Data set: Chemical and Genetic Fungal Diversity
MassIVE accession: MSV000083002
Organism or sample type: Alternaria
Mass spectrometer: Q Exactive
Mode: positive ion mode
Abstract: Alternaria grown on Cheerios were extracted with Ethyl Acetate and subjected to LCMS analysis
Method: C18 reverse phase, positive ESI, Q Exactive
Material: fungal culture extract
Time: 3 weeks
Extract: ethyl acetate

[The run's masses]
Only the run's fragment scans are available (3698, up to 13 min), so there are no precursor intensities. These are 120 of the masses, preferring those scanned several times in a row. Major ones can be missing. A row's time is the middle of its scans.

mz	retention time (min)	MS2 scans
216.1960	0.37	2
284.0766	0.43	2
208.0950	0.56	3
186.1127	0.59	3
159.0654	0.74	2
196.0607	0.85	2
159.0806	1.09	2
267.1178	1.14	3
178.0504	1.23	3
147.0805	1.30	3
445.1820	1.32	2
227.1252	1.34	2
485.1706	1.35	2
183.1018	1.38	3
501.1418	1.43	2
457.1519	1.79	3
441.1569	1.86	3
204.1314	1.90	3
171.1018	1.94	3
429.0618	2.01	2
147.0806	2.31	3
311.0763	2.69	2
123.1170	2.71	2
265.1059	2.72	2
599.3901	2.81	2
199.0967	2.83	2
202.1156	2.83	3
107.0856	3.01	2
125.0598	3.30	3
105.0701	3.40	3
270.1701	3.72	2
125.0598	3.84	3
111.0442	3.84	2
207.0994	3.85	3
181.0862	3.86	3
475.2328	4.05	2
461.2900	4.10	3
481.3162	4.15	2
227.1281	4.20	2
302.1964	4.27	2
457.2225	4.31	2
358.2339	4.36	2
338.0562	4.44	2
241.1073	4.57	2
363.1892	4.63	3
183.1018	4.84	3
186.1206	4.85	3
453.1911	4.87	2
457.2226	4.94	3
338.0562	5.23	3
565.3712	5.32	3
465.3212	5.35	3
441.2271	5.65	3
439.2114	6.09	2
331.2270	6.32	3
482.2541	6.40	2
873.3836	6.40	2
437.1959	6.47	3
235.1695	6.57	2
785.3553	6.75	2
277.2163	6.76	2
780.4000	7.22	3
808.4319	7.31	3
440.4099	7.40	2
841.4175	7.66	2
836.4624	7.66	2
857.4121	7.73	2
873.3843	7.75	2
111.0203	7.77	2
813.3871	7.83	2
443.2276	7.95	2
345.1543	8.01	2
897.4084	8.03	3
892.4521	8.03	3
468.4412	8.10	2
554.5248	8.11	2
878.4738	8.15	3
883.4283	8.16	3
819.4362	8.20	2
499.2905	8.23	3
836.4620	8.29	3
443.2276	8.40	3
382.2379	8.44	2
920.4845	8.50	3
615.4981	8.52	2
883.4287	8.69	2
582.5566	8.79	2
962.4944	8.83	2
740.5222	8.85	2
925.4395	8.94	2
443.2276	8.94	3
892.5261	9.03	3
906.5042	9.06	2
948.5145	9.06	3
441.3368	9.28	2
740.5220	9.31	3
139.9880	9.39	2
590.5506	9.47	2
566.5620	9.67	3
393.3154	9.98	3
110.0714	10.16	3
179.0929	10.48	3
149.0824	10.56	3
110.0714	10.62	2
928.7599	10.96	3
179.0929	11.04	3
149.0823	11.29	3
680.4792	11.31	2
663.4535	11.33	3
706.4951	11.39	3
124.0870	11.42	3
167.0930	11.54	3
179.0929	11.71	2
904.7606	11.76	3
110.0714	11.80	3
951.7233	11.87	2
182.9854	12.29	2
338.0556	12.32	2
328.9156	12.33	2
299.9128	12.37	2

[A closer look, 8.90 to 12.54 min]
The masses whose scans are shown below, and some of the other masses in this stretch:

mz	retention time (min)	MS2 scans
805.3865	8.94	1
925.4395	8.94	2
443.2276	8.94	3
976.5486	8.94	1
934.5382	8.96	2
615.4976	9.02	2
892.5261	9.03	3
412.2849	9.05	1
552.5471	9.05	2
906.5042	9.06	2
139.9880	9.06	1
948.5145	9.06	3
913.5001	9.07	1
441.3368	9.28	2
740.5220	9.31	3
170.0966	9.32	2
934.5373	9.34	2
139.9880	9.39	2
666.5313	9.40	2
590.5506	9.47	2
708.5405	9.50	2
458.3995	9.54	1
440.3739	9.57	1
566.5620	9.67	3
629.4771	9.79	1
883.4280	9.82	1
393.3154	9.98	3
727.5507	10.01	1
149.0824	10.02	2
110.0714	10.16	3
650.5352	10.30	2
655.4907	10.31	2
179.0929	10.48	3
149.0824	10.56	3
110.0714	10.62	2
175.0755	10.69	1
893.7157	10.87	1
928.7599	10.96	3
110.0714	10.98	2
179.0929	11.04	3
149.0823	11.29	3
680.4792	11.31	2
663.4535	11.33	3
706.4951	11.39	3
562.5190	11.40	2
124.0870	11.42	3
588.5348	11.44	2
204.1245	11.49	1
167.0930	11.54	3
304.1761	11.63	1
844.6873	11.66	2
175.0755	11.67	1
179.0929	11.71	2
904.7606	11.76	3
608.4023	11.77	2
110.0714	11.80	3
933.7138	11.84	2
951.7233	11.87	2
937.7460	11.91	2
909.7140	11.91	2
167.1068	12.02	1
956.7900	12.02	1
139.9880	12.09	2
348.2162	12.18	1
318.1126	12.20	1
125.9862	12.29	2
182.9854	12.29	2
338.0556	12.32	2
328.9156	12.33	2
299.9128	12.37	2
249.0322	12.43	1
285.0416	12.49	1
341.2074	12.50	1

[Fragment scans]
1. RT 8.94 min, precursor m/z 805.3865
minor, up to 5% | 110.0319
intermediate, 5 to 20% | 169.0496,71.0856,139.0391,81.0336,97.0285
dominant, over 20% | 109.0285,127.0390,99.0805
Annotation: Ion formula C38H61O18+; adduct and structure open.
Assigned peaks: 71.0856 = C5H11+; 81.0336 = C5H5O+; 97.0285 = C5H5O2+; 99.0805 = C6H11O+; 109.0285 = C6H5O2+; 127.0390 = C6H7O3+; 139.0391 = C7H7O3+; 169.0496 = C8H9O4+

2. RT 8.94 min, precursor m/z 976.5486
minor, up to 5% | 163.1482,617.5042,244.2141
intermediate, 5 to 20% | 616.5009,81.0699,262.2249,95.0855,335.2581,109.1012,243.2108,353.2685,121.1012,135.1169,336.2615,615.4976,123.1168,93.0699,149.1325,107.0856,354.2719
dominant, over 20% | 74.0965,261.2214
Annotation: Best ion formula, uncertain: C48H82NO19+.
Assigned peaks: 81.0699 = C6H9+; 93.0699 = C7H9+; 95.0855 = C7H11+; 107.0856 = C8H11+; 109.1012 = C8H13+; 123.1168 = C9H15+; 135.1169 = C10H15+; 149.1325 = C11H17+; 163.1482 = C12H19+; 243.2108 = C18H27+; 261.2214 = C18H29O+; 335.2581 = C21H35O3+; 353.2685 = C21H37O4+; 615.4976 = C39H67O5+

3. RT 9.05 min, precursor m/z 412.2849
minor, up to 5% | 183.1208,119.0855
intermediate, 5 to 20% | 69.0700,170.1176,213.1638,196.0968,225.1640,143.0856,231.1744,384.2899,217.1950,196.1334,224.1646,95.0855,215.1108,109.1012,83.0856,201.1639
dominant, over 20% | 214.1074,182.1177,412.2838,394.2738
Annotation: Ion formula C26H38NO3+; adduct and structure open.
Assigned peaks: 69.0700 = C5H9+; 83.0856 = C6H11+; 95.0855 = C7H11+; 109.1012 = C8H13+; 119.0855 = C9H11+; 143.0856 = C11H11+; 170.1176 = C9H16NO2+; 182.1177 = C10H16NO2+; 196.0968 = C10H14NO3+; 196.1334 = C11H18NO2+; 201.1639 = C15H21+; 213.1638 = C16H21+; 217.1950 = C16H25+; 224.1646 = C13H22NO2+; 225.1640 = C17H21+; 231.1744 = C16H23O+; 384.2899 = C25H38NO2+; 394.2738 = C26H36NO2+; 412.2838 = C26H38NO3+ precursor

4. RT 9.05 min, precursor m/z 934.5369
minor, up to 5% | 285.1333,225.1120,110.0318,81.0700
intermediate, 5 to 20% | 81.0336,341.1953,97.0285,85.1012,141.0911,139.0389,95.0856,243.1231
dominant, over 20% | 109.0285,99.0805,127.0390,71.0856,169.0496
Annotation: Likely formula C46H76O18 ([M+NH4]+, ion C46H80NO18+).
Assigned peaks: 71.0856 = C5H11+; 81.0336 = C5H5O+; 85.1012 = C6H13+; 95.0856 = C7H11+; 97.0285 = C5H5O2+; 99.0805 = C6H11O+; 109.0285 = C6H5O2+; 127.0390 = C6H7O3+; 139.0389 = C7H7O3+; 141.0911 = C8H13O2+; 169.0496 = C8H9O4+; 243.1231 = C12H19O5+; 285.1333 = C14H21O6+; 341.1953 = C18H29O6+

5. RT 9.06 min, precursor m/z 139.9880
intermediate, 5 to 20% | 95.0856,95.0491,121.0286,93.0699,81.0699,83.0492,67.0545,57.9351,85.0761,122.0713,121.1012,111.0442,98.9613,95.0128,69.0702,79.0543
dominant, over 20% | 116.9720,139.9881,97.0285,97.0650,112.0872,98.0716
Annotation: Reads as inorganic or metal-containing ion. This scan alone may not settle the call.

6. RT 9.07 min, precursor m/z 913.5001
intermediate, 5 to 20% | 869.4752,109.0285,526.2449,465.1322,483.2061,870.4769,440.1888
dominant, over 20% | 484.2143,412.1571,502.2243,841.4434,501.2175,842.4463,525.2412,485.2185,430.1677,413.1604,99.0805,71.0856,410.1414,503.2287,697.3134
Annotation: Fragments with one fitting formula: 109.0285 C6H5O2+, 99.0805 C6H11O+, 71.0856 C5H11+. No formula scored well. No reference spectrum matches.

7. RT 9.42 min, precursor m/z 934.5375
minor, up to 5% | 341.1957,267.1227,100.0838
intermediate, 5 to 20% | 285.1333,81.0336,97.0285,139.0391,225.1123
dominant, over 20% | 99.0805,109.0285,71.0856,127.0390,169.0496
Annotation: Likely formula C46H76O18 ([M+NH4]+, ion C46H80NO18+).
Assigned peaks: 71.0856 = C5H11+; 81.0336 = C5H5O+; 97.0285 = C5H5O2+; 99.0805 = C6H11O+; 109.0285 = C6H5O2+; 127.0390 = C6H7O3+; 139.0391 = C7H7O3+; 169.0496 = C8H9O4+; 225.1123 = C12H17O4+; 267.1227 = C14H19O5+; 285.1333 = C14H21O6+; 341.1957 = C18H29O6+

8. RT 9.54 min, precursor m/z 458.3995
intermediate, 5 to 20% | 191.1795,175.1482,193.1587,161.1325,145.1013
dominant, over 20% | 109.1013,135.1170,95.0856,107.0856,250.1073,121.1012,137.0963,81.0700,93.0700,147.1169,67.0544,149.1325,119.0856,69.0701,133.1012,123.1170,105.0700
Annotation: Likely formula C30H48O2 ([M+NH4]+, ion C30H52NO2+). Likely class: Prenol lipids.
Assigned peaks: 67.0544 = C5H7+; 69.0701 = C5H9+; 81.0700 = C6H9+; 93.0700 = C7H9+; 95.0856 = C7H11+; 105.0700 = C8H9+; 107.0856 = C8H11+; 109.1013 = C8H13+; 119.0856 = C9H11+; 123.1170 = C9H15+; 133.1012 = C10H13+; 135.1170 = C10H15+; 137.0963 = C9H13O+; 145.1013 = C11H13+; 147.1169 = C11H15+; 149.1325 = C11H17+; 161.1325 = C12H17+; 175.1482 = C13H19+; 191.1795 = C14H23+; 193.1587 = C13H21O+

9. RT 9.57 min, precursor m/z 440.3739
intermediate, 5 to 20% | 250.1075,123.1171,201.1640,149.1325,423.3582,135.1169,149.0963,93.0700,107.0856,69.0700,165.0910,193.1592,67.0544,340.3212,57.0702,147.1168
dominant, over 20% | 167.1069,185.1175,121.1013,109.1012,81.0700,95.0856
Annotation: Best ion formula, uncertain: C26H50NO4+.
Assigned peaks: 57.0702 = C4H9+; 67.0544 = C5H7+; 69.0700 = C5H9+; 81.0700 = C6H9+; 93.0700 = C7H9+; 95.0856 = C7H11+; 107.0856 = C8H11+; 109.1012 = C8H13+; 123.1171 = C9H15+; 135.1169 = C10H15+; 147.1168 = C11H15+; 149.0963 = C10H13O+; 149.1325 = C11H17+; 165.0910 = C10H13O2+; 167.1069 = C10H15O2+; 185.1175 = C10H17O3+; 193.1592 = C13H21O+; 201.1640 = C15H21+; 340.3212 = C21H42NO2+

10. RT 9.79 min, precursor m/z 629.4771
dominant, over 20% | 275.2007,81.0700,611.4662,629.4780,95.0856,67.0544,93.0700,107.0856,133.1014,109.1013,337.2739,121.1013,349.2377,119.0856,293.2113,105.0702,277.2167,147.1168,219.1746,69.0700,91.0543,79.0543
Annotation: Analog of DG 36:6; mass difference +15.9949, +O. Likely C39H64O6, observed as [M+H]+. The link is tentative.
Assigned peaks: 67.0544 = C5H7+; 69.0700 = C5H9+; 79.0543 = C6H7+; 81.0700 = C6H9+; 91.0543 = C7H7+; 93.0700 = C7H9+; 95.0856 = C7H11+; 105.0702 = C8H9+; 107.0856 = C8H11+; 109.1013 = C8H13+; 119.0856 = C9H11+; 133.1014 = C10H13+; 147.1168 = C11H15+; 275.2007 = C18H27O2+; 277.2167 = C18H29O2+; 629.4780 = C39H65O6+ precursor

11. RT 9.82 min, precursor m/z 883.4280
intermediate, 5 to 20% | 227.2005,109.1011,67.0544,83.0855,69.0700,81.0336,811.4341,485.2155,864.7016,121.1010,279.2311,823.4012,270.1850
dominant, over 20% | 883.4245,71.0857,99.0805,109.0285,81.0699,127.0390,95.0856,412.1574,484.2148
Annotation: Fragments with one fitting formula: 127.0390 C6H7O3+, 109.1011 C8H13+, 109.0285 C6H5O2+, 99.0805 C6H11O+, 95.0856 C7H11+, 83.0855 C6H11+, 81.0699 C6H9+, 81.0336 C5H5O+, 71.0857 C5H11+, 69.0700 C5H9+, 67.0544 C5H7+. No formula scored well. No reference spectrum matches.

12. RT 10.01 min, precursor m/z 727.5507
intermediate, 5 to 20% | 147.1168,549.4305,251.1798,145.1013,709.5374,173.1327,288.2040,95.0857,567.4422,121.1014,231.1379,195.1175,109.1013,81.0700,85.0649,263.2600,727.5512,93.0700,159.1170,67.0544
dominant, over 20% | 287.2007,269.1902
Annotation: Best ion formula, uncertain: C45H75O7+.
Assigned peaks: 67.0544 = C5H7+; 81.0700 = C6H9+; 85.0649 = C5H9O+; 93.0700 = C7H9+; 95.0857 = C7H11+; 109.1013 = C8H13+; 145.1013 = C11H13+; 147.1168 = C11H15+; 159.1170 = C12H15+; 173.1327 = C13H17+; 195.1175 = C15H15+; 231.1379 = C15H19O2+; 251.1798 = C19H23+; 269.1902 = C19H25O+; 287.2007 = C19H27O2+; 549.4305 = C37H57O3+; 567.4422 = C37H59O4+; 727.5512 = C45H75O7+ precursor

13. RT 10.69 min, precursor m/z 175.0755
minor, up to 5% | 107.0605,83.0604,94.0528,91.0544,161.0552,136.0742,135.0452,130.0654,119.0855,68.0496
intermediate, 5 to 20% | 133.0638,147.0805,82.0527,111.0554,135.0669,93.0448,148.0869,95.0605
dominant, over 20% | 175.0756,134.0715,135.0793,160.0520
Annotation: Best ion formula, uncertain: C11H11O2+.

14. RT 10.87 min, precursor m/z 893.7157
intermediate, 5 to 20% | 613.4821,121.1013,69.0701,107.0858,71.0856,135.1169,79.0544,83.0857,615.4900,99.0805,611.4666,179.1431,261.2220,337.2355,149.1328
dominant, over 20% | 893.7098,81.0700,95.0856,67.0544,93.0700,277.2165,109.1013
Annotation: Fragments with one fitting formula: 149.1328 C11H17+, 135.1169 C10H15+, 109.1013 C8H13+, 107.0858 C8H11+, 99.0805 C6H11O+, 95.0856 C7H11+, 93.0700 C7H9+, 83.0857 C6H11+, 81.0700 C6H9+, 79.0544 C6H7+, 71.0856 C5H11+, 69.0701 C5H9+, 67.0544 C5H7+. No formula scored well. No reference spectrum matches.

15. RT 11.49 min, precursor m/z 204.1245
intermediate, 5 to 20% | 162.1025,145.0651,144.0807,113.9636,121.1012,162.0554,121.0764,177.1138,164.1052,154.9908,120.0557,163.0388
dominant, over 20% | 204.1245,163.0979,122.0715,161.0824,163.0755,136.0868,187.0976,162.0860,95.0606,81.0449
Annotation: Ion formula C10H14N5+; adduct and structure open.
Assigned peaks: 81.0449 = C4H5N2+; 95.0606 = C5H7N2+; 120.0557 = C6H6N3+; 121.0764 = C7H9N2+; 122.0715 = C6H8N3+; 136.0868 = C7H10N3+; 161.0824 = C8H9N4+; 162.1025 = C9H12N3+; 163.0979 = C8H11N4+; 164.1052 = C8H12N4+•; 187.0976 = C10H11N4+; 204.1245 = C10H14N5+ precursor

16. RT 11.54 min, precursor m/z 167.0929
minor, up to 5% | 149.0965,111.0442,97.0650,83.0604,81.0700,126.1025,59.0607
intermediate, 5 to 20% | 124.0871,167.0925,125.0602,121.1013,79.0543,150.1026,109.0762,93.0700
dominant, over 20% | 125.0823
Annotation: Likely formula C7H10N4O ([M+H]+, ion C7H11N4O+).
Assigned peaks: 83.0604 = C4H7N2+; 109.0762 = C6H9N2+; 124.0871 = C6H10N3+; 125.0823 = C5H9N4+; 167.0925 = C7H11N4O+ precursor

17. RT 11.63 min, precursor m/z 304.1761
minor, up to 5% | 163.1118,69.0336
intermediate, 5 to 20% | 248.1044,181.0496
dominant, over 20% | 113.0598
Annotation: Tentatively C=C(C)C(=O)OCCOCCOCCOC(=O)C(=C)C or a related isomer (C14H22O6, [M+NH4]+).
Chance of each structure for C14H22O6 [M+NH4]+: C=C(C)C(=O)OCCOCCOCCOC(=O)C(=C)C: 0.42; none of these: 0.58
Assigned peaks: 113.0598 = C6H9O2+

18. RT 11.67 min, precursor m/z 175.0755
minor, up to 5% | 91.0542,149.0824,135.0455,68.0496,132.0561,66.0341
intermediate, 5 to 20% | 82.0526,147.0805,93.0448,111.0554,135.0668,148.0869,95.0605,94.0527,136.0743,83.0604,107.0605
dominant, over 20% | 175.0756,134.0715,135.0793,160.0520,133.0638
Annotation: Best ion formula, uncertain: C11H11O2+.

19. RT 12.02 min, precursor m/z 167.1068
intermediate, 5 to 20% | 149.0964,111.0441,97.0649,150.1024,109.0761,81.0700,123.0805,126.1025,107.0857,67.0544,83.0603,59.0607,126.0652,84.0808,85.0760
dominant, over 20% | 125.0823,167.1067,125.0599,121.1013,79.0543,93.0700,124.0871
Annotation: Likely formula C10H14O2 ([M+H]+, ion C10H15O2+).
Chance of each structure for C10H14O2 [M+H]+: Perillic acid, C=C(C)C1CC=C(C(=O)O)CC1: 0.10; 6-Pentyl-2H-pyran-2-one, CCCCCc1cccc(=O)o1: 0.05; Nepetalactone, CC1=COC(=O)C2C(C)CCC12: 0.05; none of these: 0.80
Assigned peaks: 67.0544 = C5H7+; 79.0543 = C6H7+; 81.0700 = C6H9+; 93.0700 = C7H9+; 97.0649 = C6H9O+; 107.0857 = C8H11+; 111.0441 = C6H7O2+; 123.0805 = C8H11O+; 125.0599 = C7H9O2+; 149.0964 = C10H13O+; 167.1067 = C10H15O2+ precursor

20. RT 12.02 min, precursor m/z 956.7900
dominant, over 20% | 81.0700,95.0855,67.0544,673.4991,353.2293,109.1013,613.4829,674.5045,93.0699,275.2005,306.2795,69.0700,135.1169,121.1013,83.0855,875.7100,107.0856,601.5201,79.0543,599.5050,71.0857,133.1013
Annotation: Ion formula C57H107NNaO8+; adduct and structure open. This ion alone may not settle the call.
Assigned peaks: 67.0544 = C5H7+; 69.0700 = C5H9+; 71.0857 = C5H11+; 79.0543 = C6H7+; 81.0700 = C6H9+; 83.0855 = C6H11+; 93.0699 = C7H9+; 95.0855 = C7H11+; 107.0856 = C8H11+; 109.1013 = C8H13+; 133.1013 = C10H13+; 135.1169 = C10H15+; 275.2005 = C18H27O2+; 306.2795 = C20H36NO+; 353.2293 = C18H34NaO5+; 599.5050 = C39H67O4+; 601.5201 = C39H69O4+

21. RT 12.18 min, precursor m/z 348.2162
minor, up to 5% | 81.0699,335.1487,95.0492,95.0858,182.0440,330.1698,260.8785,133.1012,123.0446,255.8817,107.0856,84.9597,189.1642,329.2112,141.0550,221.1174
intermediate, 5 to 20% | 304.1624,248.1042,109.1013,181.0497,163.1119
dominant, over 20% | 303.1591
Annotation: Ion formula C20H30NO4+; adduct and structure open.
Assigned peaks: 81.0699 = C6H9+; 95.0492 = C6H7O+; 95.0858 = C7H11+; 109.1013 = C8H13+; 133.1012 = C10H13+; 163.1119 = C11H15O+; 181.0497 = C9H9O4+; 182.0440 = C8H8NO4+; 248.1042 = C14H16O4+•; 303.1591 = C18H23O4+

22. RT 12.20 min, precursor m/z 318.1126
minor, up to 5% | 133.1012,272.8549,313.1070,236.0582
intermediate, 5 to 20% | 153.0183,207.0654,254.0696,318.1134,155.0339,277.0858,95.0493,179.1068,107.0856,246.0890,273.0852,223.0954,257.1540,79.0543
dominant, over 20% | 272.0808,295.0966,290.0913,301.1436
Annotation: Fragments with one fitting formula: 155.0339 C7H7O4+, 107.0856 C8H11+, 95.0493 C6H7O+, 79.0543 C6H7+. No formula scored well. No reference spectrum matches.

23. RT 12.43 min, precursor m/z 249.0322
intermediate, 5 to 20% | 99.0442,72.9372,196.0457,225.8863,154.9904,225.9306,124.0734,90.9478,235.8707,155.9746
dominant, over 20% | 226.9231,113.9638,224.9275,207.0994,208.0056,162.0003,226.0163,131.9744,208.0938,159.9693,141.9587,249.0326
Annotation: Likely iron adduct ion: FeC7H16N3OCl+.

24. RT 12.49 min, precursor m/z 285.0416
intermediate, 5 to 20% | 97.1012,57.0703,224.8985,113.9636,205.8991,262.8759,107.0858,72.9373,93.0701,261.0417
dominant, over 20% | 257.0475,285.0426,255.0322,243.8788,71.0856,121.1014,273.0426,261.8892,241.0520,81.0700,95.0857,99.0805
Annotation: Neutral losses: CO to 257.0475, CH2O to 255.0322, CO2 to 241.0520. Fragments with one fitting formula: 107.0858 C8H11+, 99.0805 C6H11O+, 95.0857 C7H11+, 93.0701 C7H9+, 81.0700 C6H9+, 71.0856 C5H11+, 57.0703 C4H9+. No formula scored well. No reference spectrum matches.

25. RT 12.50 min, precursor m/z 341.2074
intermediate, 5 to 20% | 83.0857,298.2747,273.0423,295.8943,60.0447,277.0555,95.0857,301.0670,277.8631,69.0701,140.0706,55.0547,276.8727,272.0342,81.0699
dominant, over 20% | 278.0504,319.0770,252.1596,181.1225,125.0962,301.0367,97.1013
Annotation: Fragments with one fitting formula: 140.0706 C7H10NO2+, 125.0962 C8H13O+, 97.1013 C7H13+, 95.0857 C7H11+, 83.0857 C6H11+, 81.0699 C6H9+, 69.0701 C5H9+, 60.0447 C2H6NO+, 55.0547 C4H7+. No formula scored well. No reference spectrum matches.

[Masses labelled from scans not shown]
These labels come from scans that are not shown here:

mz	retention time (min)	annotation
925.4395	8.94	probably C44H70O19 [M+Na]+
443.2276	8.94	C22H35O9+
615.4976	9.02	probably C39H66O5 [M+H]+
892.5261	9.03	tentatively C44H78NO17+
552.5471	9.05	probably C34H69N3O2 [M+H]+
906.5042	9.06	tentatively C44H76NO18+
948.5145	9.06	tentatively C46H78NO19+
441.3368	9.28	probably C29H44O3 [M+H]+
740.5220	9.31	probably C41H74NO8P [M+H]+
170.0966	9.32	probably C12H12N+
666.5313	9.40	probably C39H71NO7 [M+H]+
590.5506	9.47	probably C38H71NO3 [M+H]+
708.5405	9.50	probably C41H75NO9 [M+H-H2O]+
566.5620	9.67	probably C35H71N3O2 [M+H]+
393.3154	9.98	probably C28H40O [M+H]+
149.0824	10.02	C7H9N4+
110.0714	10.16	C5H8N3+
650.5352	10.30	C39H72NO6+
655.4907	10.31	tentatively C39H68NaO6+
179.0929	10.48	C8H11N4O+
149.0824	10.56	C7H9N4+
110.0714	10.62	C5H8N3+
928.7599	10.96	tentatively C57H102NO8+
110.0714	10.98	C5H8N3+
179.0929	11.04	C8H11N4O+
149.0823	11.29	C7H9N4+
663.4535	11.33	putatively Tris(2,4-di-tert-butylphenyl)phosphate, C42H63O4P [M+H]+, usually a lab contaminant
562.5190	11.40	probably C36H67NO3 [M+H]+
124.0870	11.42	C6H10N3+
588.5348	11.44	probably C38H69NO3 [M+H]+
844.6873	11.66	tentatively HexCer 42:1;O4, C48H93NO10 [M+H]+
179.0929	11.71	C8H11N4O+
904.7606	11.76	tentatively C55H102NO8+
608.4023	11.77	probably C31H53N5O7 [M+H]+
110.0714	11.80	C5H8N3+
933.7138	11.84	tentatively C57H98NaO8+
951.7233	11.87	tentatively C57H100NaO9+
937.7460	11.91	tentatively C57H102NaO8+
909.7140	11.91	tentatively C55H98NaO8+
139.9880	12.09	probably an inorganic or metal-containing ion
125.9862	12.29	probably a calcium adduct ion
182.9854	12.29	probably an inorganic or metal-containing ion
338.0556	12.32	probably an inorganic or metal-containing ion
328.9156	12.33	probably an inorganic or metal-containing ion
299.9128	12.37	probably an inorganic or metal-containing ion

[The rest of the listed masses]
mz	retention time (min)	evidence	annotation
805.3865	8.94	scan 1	C38H61O18+
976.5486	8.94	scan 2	tentatively C48H82NO19+
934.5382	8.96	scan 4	probably C46H76O18 [M+NH4]+
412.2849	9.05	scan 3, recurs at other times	C26H38NO3+ (perhaps background, or a peak's tail)
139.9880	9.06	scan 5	probably an inorganic or metal-containing ion
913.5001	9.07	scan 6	no label
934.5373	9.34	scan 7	probably C46H76O18 [M+NH4]+
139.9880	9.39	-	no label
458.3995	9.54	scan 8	probably C30H48O2 [M+NH4]+
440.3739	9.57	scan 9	tentatively C26H50NO4+
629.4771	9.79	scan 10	probably C39H64O6 [M+H]+
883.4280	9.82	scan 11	no label
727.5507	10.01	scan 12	tentatively C45H75O7+
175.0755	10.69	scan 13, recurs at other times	tentatively C11H11O2+ (perhaps background, or a peak's tail)
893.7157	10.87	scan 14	no label
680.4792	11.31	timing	probably [M+NH4]+ of the molecule that gives 663.4535 (putatively Tris(2,4-di-tert-butylphenyl)phosphate), usually a lab contaminant
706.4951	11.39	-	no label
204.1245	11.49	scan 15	C10H14N5+
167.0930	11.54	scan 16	probably C7H10N4O [M+H]+
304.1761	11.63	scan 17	tentatively C=C(C)C(=O)OCCOCCOCCOC(=O)C(=C)C or an isomer, C14H22O6 [M+NH4]+, usually a lab contaminant
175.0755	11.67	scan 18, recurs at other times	tentatively C11H11O2+ (perhaps background, or a peak's tail)
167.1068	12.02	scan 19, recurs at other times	probably C10H14O2 [M+H]+ (perhaps background, or a peak's tail)
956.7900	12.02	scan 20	probably C57H107NNaO8+
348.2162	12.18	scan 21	C20H30NO4+
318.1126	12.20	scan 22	no label
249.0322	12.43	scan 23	probably an iron adduct ion
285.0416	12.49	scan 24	no label
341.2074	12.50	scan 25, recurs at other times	no label (perhaps background, or a peak's tail)

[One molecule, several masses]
- At 11.33 min, 2 masses probably come from one molecule, putatively Tris(2,4-di-tert-butylphenyl)phosphate (C42H63O4P), usually a lab contaminant: 663.4535 [M+H]+ and 680.4792 [M+NH4]+.